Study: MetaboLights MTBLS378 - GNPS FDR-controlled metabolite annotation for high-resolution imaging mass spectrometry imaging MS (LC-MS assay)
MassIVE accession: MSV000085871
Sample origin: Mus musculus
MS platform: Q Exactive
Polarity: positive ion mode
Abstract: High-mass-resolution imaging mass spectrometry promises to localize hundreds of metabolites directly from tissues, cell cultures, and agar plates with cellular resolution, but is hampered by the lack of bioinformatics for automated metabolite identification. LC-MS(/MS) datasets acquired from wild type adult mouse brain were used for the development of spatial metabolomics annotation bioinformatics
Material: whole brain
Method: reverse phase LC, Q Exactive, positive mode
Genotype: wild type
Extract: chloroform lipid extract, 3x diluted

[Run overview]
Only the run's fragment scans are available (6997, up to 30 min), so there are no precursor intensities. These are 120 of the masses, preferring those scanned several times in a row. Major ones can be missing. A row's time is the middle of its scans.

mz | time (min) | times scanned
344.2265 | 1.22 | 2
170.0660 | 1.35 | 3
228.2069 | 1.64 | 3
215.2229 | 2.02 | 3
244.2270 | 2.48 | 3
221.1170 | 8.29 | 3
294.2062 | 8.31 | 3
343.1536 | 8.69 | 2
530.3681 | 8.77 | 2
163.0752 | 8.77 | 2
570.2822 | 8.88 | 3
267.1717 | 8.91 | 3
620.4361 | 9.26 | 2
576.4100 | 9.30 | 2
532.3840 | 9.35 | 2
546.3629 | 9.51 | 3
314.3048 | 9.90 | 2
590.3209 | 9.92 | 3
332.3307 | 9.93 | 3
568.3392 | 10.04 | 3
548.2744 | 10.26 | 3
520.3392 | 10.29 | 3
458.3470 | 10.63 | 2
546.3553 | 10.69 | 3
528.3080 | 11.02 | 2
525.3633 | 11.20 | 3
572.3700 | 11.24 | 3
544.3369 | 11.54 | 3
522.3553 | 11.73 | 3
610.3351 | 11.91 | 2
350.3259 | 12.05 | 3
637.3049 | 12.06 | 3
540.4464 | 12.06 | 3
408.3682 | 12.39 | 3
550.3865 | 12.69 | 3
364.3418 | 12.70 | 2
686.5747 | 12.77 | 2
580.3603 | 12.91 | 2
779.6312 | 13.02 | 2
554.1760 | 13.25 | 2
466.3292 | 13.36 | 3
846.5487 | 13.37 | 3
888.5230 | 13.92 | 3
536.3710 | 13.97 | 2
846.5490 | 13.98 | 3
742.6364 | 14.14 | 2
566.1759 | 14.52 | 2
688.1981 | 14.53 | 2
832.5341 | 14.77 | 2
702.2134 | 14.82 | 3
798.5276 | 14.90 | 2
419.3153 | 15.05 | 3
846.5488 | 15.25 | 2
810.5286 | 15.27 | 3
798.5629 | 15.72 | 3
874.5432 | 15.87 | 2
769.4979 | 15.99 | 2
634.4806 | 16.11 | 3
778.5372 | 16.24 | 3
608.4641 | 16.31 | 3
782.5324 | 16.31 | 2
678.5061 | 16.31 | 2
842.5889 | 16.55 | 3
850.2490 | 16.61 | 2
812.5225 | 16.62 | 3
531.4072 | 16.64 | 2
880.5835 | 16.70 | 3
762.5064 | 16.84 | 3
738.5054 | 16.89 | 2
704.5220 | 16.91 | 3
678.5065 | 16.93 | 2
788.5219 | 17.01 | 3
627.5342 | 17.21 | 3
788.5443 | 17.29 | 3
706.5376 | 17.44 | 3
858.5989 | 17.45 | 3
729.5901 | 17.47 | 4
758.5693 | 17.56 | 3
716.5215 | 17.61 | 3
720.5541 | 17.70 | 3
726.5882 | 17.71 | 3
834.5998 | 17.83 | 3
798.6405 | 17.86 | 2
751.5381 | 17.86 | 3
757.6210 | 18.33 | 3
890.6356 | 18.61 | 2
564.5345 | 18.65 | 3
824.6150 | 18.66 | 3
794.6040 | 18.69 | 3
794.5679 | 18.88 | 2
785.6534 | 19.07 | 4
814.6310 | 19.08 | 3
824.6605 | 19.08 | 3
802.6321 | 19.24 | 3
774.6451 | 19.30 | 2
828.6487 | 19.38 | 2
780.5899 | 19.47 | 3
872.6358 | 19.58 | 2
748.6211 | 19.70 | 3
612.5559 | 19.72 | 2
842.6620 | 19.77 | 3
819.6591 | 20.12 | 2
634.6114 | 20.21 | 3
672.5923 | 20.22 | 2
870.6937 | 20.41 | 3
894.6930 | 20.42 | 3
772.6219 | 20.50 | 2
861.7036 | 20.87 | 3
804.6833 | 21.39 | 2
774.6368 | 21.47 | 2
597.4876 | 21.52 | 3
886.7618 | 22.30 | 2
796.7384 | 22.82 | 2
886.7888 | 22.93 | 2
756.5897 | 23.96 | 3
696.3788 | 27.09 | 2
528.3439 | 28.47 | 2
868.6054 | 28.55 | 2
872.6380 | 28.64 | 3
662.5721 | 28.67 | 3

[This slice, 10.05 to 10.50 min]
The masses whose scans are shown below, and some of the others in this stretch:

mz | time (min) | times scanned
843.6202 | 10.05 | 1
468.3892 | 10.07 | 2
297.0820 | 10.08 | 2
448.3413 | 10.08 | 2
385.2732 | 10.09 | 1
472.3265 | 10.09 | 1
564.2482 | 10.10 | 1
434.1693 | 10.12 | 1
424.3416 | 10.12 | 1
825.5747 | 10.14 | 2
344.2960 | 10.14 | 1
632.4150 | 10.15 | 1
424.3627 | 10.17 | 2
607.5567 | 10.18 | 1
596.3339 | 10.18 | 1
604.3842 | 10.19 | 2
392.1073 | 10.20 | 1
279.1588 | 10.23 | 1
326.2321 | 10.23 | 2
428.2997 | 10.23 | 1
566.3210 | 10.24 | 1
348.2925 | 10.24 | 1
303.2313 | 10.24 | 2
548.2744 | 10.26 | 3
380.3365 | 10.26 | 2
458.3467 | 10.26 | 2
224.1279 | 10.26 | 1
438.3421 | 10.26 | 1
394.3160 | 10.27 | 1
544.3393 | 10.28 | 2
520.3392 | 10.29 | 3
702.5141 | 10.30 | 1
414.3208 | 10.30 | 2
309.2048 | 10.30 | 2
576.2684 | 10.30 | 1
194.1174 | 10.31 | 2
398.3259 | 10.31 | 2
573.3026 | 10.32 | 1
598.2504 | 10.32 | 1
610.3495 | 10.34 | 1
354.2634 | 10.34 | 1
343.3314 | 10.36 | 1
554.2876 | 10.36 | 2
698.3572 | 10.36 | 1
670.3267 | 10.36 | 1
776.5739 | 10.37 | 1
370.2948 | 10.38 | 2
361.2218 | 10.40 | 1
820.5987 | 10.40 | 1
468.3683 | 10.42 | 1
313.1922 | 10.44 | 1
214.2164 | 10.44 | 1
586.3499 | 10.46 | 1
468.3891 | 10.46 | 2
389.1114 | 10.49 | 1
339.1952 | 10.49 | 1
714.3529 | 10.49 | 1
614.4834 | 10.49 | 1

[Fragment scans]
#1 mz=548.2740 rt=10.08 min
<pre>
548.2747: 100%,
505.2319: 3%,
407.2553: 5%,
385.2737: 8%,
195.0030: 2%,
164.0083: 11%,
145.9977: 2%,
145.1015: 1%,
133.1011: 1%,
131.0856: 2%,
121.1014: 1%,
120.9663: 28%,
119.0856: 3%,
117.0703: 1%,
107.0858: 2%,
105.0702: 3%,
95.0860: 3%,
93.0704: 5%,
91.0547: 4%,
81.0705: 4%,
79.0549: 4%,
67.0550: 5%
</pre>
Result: Ion formula C27H44NNaO7P+; adduct and structure open.

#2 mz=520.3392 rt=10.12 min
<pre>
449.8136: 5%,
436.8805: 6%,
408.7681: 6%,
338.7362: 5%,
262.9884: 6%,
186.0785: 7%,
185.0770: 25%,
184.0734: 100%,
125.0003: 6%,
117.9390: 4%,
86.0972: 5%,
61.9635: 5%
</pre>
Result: Ion C26H51NO7P+, likely [M+H]+ of C26H50NO7P; structure open. (p = 0.79). Likely class: Glycerophospholipids. A better scan would help confirm this.
Fragment ions:
m/z 86.0972 C5H12N+
m/z 125.0003 C2H6O4P+

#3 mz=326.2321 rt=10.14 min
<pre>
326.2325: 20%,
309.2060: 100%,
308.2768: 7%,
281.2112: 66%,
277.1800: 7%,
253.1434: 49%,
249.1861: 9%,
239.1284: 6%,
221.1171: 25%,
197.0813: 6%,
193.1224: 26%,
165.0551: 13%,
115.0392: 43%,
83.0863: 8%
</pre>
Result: Ion C18H32NO4+, likely [M+NH4]+ of C18H28O4; structure open. (p = 0.86).
Fragment ions:
m/z 83.0863 C6H11+
m/z 115.0392 C5H7O3+
m/z 165.0551 C9H9O3+
m/z 193.1224 C12H17O2+
m/z 197.0813 C10H13O4+
m/z 239.1284 C13H19O4+ (loss of C5H13N)
m/z 249.1861 C16H25O2+ (loss of C2H7NO2)
m/z 253.1434 C14H21O4+ (loss of C4H11N)
m/z 277.1800 C17H25O3+
m/z 281.2112 C17H29O3+ (loss of CH3NO)
m/z 309.2060 C18H29O4+ (loss of NH3)
m/z 326.2325 C18H32NO4+ precursor

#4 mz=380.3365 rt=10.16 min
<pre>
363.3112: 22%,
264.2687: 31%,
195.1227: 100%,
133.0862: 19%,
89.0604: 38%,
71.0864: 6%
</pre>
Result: Ion formula C20H46NO5+; adduct and structure open. (p = 0.99). Likely class: Organooxygen compounds.
Fragment ions:
m/z 71.0864 C5H11+
m/z 195.1227 C8H19O5+
m/z 264.2687 C18H34N+
m/z 363.3112 C20H43O5+ (loss of NH3)

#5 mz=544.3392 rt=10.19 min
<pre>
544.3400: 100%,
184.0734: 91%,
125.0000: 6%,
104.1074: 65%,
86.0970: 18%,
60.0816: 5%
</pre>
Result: lysophosphatidylcholine; LPC 20:4; C28H50NO7P; [M+H]+. Double-bond position and branching are not determined.
Fragment ions:
m/z 60.0816 C3H10N+
m/z 86.0970 C5H12N+
m/z 104.1074 C5H14NO+
m/z 125.0000 C2H6O4P+
m/z 544.3400 C28H51NO7P+ precursor

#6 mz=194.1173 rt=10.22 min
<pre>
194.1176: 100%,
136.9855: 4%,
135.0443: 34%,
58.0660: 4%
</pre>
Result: Ion C11H16NO2+, likely [M+H]+ of C11H15NO2; structure open. (p = 0.92).
Possible structures for C11H15NO2 [M+H]+ (probability):
1,3-Benzodioxolylbutanamine, CCC(N)Cc1ccc2c(c1)OCO2, p=12%
CNC(C)Cc1cccc(C(=O)O)c1 (in silico), p=8%
none of these, p=80%
Fragment ions:
m/z 58.0660 C3H8N+
m/z 135.0443 C8H7O2+ (loss of C3H9N)
m/z 194.1176 C11H16NO2+ precursor

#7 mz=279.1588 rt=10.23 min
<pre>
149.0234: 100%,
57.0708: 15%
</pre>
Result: [M+H]+ of C16H22O4; a weak lead is Diisobutyl phthalate, CC(C)COC(=O)c1ccccc1C(=O)OCC(C)C or something close to it. (p = 0.52). Likely class: Benzene and substituted derivatives.
Fragment ions:
m/z 57.0708 C4H9+
m/z 149.0234 C8H5O3+

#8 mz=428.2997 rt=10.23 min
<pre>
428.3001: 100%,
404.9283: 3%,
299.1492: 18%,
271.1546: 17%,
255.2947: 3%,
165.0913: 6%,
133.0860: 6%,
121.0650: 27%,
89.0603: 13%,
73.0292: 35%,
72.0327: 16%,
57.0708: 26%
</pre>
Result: Ion C23H42NO6+, likely [M+NH4]+ of C23H38O6; structure open. (p = 0.85).
Possible structures for C23H38O6 [M+NH4]+ (probability):
CC(C)(C)CC(C)(C)c1ccc(OCCOCCOCCOCCOC=O)cc1 (in silico), p=19%
none of these, p=81%
Fragment ions:
m/z 57.0708 C4H9+
m/z 73.0292 C3H5O2+
m/z 121.0650 C8H9O+
m/z 165.0913 C10H13O2+
m/z 271.1546 C14H23O5+
m/z 299.1492 C15H23O6+
m/z 428.3001 C23H42NO6+ precursor

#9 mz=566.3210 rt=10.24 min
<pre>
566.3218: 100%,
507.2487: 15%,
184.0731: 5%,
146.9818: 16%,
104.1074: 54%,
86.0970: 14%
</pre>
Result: Comes out with scan 5, and the two masses fit one molecule, C28H50NO7P, as [M+H]+ there and [M+Na]+ here. Tentatively the lipid LPC 20:4 (C28H50NO7P, [M+Na]+). (p = 0.54).
Fragment ions:
m/z 86.0970 C5H12N+
m/z 104.1074 C5H14NO+
m/z 146.9818 C2H5NaO4P+
m/z 507.2487 C25H41NaO7P+ (loss of C3H9N)
m/z 566.3218 C28H50NNaO7P+ precursor

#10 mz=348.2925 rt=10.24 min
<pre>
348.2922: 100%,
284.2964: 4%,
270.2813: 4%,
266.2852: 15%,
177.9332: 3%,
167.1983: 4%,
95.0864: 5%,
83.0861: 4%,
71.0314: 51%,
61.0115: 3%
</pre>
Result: Fragments with one fitting formula: 95.0864 C7H11+, 83.0861 C6H11+.

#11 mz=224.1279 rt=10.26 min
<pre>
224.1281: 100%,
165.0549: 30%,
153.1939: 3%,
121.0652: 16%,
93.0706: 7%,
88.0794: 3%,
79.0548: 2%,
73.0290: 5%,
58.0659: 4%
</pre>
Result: Ion formula C12H18NO3+; adduct and structure open. (p = 0.99).
Fragment ions:
m/z 58.0659 C3H8N+
m/z 73.0290 C3H5O2+
m/z 79.0548 C6H7+
m/z 93.0706 C7H9+
m/z 121.0652 C8H9O+
m/z 165.0549 C9H9O3+ (loss of C3H9N)
m/z 224.1281 C12H18NO3+ precursor

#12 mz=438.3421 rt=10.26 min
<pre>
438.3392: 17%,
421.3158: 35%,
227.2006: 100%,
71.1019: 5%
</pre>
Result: Likely CCCCCCCCCCCC(=O)OCCOCCOCCOCCOCCO or a close isomer (C22H44O7, [M+NH4]+). (p = 0.74). Likely class: Fatty Acyls.
Fragment ions:
m/z 227.2006 C14H27O2+
m/z 438.3392 C22H48NO7+ precursor

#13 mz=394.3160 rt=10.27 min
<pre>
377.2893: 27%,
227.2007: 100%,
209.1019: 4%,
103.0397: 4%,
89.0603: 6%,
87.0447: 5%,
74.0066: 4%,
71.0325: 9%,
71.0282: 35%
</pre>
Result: Tentative composition C20H44NO6+. Much of the strong signal is not assigned to this ion.

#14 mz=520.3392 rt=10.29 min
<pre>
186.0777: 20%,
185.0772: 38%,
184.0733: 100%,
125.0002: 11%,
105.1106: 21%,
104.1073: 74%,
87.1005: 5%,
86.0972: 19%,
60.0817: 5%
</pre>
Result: Lipid: LPC 18:2 (C26H50NO7P, [M+H]+). The chain is known only by its carbons and double bonds.
Fragment ions:
m/z 60.0817 C3H10N+
m/z 86.0972 C5H12N+
m/z 104.1073 C5H14NO+
m/z 125.0002 C2H6O4P+

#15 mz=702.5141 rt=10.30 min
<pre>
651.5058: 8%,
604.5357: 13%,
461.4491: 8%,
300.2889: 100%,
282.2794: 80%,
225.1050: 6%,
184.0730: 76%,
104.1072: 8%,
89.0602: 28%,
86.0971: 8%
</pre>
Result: Fragments with one fitting formula: 104.1072 C5H14NO+, 89.0602 C4H9O2+, 86.0971 C5H12N+.

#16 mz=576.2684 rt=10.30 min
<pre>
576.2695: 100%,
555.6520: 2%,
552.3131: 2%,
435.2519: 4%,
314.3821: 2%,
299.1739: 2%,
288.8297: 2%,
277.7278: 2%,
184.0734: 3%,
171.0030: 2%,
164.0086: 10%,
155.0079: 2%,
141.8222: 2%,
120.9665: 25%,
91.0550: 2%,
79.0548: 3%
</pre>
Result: Precursor loses C2H8NO4P to 435.2519. Fragments with one fitting formula: 91.0550 C7H7+, 79.0548 C6H7+.

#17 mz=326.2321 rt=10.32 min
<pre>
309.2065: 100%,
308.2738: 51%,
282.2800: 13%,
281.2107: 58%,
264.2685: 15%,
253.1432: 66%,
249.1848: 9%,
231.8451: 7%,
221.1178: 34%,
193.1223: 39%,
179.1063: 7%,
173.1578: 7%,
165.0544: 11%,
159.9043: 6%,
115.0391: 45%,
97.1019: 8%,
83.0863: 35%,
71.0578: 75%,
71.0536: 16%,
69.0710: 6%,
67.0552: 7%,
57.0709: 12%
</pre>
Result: Precursor loses NH3 to 309.2065, CH3NO to 281.2107. Fragments with one fitting formula: 115.0391 C5H7O3+, 97.1019 C7H13+, 83.0863 C6H11+.

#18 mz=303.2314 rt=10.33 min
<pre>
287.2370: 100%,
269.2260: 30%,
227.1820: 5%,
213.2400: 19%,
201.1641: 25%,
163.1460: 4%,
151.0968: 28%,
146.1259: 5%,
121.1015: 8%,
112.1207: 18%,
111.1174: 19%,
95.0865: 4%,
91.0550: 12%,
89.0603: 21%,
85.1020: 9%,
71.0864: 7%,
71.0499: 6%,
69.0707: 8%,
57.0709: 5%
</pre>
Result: Tentative composition C20H31O2+.

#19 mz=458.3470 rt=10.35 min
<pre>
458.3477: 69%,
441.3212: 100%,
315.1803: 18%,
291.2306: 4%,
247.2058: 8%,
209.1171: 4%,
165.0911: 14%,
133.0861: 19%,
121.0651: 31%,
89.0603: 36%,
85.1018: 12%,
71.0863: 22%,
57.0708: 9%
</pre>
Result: [M+NH4]+ of C25H44O6; a weak lead is CCCCCCC(C)(C)c1ccc(OCCOCCOCCOCCOCCO)cc1 or something close to it. (p = 0.52). Likely class: Benzene and substituted derivatives.
Possible structures for C25H44O6 [M+NH4]+ (probability):
CCCCCCC(C)(C)c1ccc(OCCOCCOCCOCCOCCO)cc1, p=40%
CCCCCCCCCc1ccc(OCCOCCOCCOCCOCCO)cc1, p=12%
CCC(C)CCC(CC)c1ccc(OCCOCCOCCOCCOCCO)cc1, p=3%
none of these, p=45%
Fragment ions:
m/z 57.0708 C4H9+
m/z 71.0863 C5H11+
m/z 85.1018 C6H13+
m/z 121.0651 C8H9O+
m/z 165.0911 C10H13O2+
m/z 209.1171 C12H17O3+
m/z 247.2058 C17H27O+
m/z 315.1803 C16H27O6+
m/z 441.3212 C25H45O6+ (loss of NH3)
m/z 458.3477 C25H48NO6+ precursor

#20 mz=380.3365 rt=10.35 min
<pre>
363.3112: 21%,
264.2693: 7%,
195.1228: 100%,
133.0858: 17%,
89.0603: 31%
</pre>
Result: 3,6,9,12-Tetraoxatetracosan-1-ol, CCCCCCCCCCCCOCCOCCOCCOCCO or a close isomer (C20H42O5, [M+NH4]+). (p = 0.93). Likely class: Organooxygen compounds.
Possible structures for C20H42O5 [M+NH4]+ (probability):
3,6,9,12-Tetraoxatetracosan-1-ol, CCCCCCCCCCCCOCCOCCOCCOCCO, p=39%
2-[2-[2-[2-(3-methylundecoxy)ethoxy]ethoxy]ethoxy]ethanol, CCCCCCCCC(C)CCOCCOCCOCCOCCO, p=4%
none of these, p=57%
Fragment ions:
m/z 195.1228 C8H19O5+
m/z 264.2693 C18H34N+
m/z 363.3112 C20H43O5+ (loss of NH3)

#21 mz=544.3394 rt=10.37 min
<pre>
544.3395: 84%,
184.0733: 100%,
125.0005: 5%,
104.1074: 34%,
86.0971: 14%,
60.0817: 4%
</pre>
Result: Lipid: LPC 20:4 (C28H50NO7P, [M+H]+). Double-bond position and branching are not determined.
Fragment ions:
m/z 60.0817 C3H10N+
m/z 86.0971 C5H12N+
m/z 104.1074 C5H14NO+
m/z 125.0005 C2H6O4P+
m/z 544.3395 C28H51NO7P+ precursor

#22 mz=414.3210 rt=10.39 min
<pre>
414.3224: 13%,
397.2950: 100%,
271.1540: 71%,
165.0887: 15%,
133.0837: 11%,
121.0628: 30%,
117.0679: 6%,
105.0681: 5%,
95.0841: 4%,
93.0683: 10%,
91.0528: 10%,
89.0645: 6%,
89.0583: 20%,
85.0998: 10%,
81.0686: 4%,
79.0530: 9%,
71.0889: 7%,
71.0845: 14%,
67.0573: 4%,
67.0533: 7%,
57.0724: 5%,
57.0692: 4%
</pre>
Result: Ion C23H44NO5+, likely [M+NH4]+ of C23H40O5; structure open. A better scan would help confirm this. (p = 0.90).
Possible structures for C23H40O5 [M+NH4]+ (probability):
CCCCCCC(C)(C)c1ccc(OCCOCCOCCOCCO)cc1, p=37%
nonoxynol 4, CCCCCCCCCc1ccc(OCCOCCOCCOCCO)cc1, p=9%
none of these, p=54%
Fragment ions:
m/z 57.0692 C4H9+
m/z 271.1540 C14H23O5+
m/z 397.2950 C23H41O5+ (loss of NH3)
m/z 414.3224 C23H44NO5+ precursor

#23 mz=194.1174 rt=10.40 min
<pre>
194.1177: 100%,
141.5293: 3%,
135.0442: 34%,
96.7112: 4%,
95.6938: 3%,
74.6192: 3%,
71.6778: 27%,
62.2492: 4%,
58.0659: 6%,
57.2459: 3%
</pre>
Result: [M]+ of C11H16NO2; a weak lead is (4-carboxyphenyl)methyl-trimethylazanium, C[N+](C)(C)Cc1ccc(C(=O)O)cc1 or something close to it. (p = 0.52).
Possible structures for C11H16NO2 [M]+ (probability):
(4-carboxyphenyl)methyl-trimethylazanium, C[N+](C)(C)Cc1ccc(C(=O)O)cc1, p=35%
(3-carboxyphenyl)methyl-trimethylazanium, C[N+](C)(C)Cc1cccc(C(=O)O)c1, p=6%
none of these, p=59%
Fragment ions:
m/z 58.0659 C3H8N+
m/z 135.0442 C8H7O2+ (loss of C3H9N)
m/z 194.1177 C11H16NO2+ precursor

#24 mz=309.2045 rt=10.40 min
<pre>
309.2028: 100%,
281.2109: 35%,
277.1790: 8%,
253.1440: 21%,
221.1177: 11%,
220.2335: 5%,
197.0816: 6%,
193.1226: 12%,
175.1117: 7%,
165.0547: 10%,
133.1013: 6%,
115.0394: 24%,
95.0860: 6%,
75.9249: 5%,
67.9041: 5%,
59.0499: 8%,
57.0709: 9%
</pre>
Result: This mass peaks at the same time as that of scan 3, and the two masses fit one molecule, C18H28O4, as [M+NH4]+ there and [M+H]+ here. Without that clue: Precursor loses CO to 281.2109, CH4O to 277.1790, C4H8 to 253.1440. Fragments with one fitting formula: 133.1013 C10H13+, 115.0394 C5H7O3+, 95.0860 C7H11+, 59.0499 C3H7O+.

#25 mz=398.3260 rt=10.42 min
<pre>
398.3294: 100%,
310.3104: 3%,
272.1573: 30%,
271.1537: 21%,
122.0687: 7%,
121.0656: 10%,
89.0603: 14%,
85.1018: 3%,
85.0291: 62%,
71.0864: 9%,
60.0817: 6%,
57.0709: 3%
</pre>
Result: Ion formula C23H44NO4+; adduct and structure open. (p = 0.98). Likely class: Fatty Acyls.
Fragment ions:
m/z 57.0709 C4H9+
m/z 60.0817 C3H10N+
m/z 71.0864 C5H11+
m/z 85.0291 C4H5O2+
m/z 85.1018 C6H13+
m/z 121.0656 C8H9O+
m/z 398.3294 C23H44NO4+ precursor

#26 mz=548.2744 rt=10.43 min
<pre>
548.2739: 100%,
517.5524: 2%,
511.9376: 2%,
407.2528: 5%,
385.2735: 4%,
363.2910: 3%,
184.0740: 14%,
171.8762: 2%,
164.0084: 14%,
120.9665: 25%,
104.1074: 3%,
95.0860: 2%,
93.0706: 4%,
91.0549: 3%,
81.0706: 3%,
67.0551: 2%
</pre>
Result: Ion formula C27H44NNaO7P+; adduct and structure open. (p = 0.99). Likely class: Glycerophospholipids.
Fragment ions:
m/z 67.0551 C5H7+
m/z 81.0706 C6H9+
m/z 91.0549 C7H7+
m/z 93.0706 C7H9+
m/z 95.0860 C7H11+
m/z 104.1074 C5H14NO+
m/z 164.0084 C2H8NNaO4P+
m/z 363.2910 C23H39O3+
m/z 548.2739 C27H44NNaO7P+ precursor

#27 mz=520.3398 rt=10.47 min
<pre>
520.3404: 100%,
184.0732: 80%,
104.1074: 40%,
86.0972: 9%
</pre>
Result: Tentatively the lipid LPC 18:2 (C26H50NO7P, [M+H]+). (p = 0.56).
Fragment ions:
m/z 86.0972 C5H12N+
m/z 104.1074 C5H14NO+
m/z 520.3404 C26H51NO7P+ precursor

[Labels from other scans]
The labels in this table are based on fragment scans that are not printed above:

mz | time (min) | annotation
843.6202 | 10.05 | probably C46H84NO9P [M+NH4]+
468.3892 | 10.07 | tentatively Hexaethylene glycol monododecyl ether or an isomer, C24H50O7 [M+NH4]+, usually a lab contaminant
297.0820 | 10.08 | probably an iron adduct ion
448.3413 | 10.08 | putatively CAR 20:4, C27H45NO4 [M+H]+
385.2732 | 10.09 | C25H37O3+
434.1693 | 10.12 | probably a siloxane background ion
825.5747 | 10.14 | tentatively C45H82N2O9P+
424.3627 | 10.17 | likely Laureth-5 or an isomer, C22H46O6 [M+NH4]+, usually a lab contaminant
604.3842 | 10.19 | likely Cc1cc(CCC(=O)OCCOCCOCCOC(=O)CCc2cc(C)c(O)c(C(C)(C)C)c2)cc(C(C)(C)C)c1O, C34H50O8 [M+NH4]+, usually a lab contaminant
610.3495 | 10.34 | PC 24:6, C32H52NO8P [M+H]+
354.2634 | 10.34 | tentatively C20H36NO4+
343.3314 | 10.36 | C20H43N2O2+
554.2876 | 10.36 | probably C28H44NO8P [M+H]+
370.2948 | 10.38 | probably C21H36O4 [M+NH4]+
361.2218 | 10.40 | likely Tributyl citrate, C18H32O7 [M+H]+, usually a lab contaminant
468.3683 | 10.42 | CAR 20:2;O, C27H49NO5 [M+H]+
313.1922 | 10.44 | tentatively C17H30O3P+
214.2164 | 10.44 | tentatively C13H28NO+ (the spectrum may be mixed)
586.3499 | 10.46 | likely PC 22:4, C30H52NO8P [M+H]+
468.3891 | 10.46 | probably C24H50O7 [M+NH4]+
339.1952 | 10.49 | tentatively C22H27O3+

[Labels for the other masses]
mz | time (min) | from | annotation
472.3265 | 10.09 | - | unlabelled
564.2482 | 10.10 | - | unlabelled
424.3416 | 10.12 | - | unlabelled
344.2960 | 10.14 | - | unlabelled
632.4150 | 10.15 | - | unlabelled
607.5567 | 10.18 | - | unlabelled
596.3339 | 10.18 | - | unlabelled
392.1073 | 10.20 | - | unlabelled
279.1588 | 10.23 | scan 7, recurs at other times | tentatively Diisobutyl phthalate or an isomer, C16H22O4 [M+H]+, usually a lab contaminant (perhaps background, or a peak's tail)
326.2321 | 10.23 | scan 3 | probably C18H28O4 [M+NH4]+
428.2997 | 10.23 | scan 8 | probably C23H38O6 [M+NH4]+
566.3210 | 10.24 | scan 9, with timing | probably [M+Na]+ of the molecule that gives 544.3393 (LPC 20:4)
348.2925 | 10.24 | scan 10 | unlabelled
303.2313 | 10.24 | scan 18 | tentatively C20H31O2+
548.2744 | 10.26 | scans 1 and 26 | probably C27H44NNaO7P+
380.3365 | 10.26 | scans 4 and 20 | 3,6,9,12-Tetraoxatetracosan-1-ol or an isomer, C20H42O5 [M+NH4]+, usually a lab contaminant
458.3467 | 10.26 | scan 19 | tentatively CCCCCCC(C)(C)c1ccc(OCCOCCOCCOCCOCCO)cc1 or an isomer, C25H44O6 [M+NH4]+, usually a lab contaminant
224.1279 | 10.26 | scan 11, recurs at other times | C12H18NO3+ (perhaps background, or a peak's tail)
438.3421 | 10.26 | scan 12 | likely CCCCCCCCCCCC(=O)OCCOCCOCCOCCOCCO or an isomer, C22H44O7 [M+NH4]+, usually a lab contaminant
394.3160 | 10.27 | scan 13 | tentatively C20H44NO6+ (the spectrum may be mixed)
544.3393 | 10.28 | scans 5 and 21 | LPC 20:4, C28H50NO7P [M+H]+
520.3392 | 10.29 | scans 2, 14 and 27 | LPC 18:2, C26H50NO7P [M+H]+
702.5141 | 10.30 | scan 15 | unlabelled
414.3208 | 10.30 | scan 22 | probably C23H40O5 [M+NH4]+
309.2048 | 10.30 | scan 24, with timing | probably [M+H]+ of the molecule that gives 326.2321 (C18H28O4)
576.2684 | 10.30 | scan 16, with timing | probably [M+Na]+ of the molecule that gives 554.2876 (C28H44NO8P)
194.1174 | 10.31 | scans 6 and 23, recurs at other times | tentatively (4-carboxyphenyl)methyl-trimethylazanium or an isomer, C11H16NO2 [M]+, usually a lab contaminant (perhaps background, or a peak's tail)
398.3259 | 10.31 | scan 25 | C23H44NO4+
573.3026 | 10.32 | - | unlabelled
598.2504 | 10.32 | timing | probably [M+2Na-H]+ of the molecule that gives 554.2876 (C28H44NO8P)
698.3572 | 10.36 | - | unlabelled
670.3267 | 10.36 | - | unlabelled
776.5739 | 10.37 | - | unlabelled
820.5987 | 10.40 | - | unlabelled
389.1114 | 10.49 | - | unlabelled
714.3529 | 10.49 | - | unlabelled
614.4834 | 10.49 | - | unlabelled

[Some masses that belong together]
- At 10.23 min, 2 masses probably come from one molecule, C18H28O4: 326.2321 [M+NH4]+ and 309.2048 [M+H]+.
- At 10.28 min, 2 masses probably come from one molecule, LPC 20:4 (C28H50NO7P): 544.3393 [M+H]+ and 566.3210 [M+Na]+.
- At 10.36 min, 3 masses probably come from one molecule, C28H44NO8P: 554.2876 [M+H]+, 576.2684 [M+Na]+ and 598.2504 [M+2Na-H]+.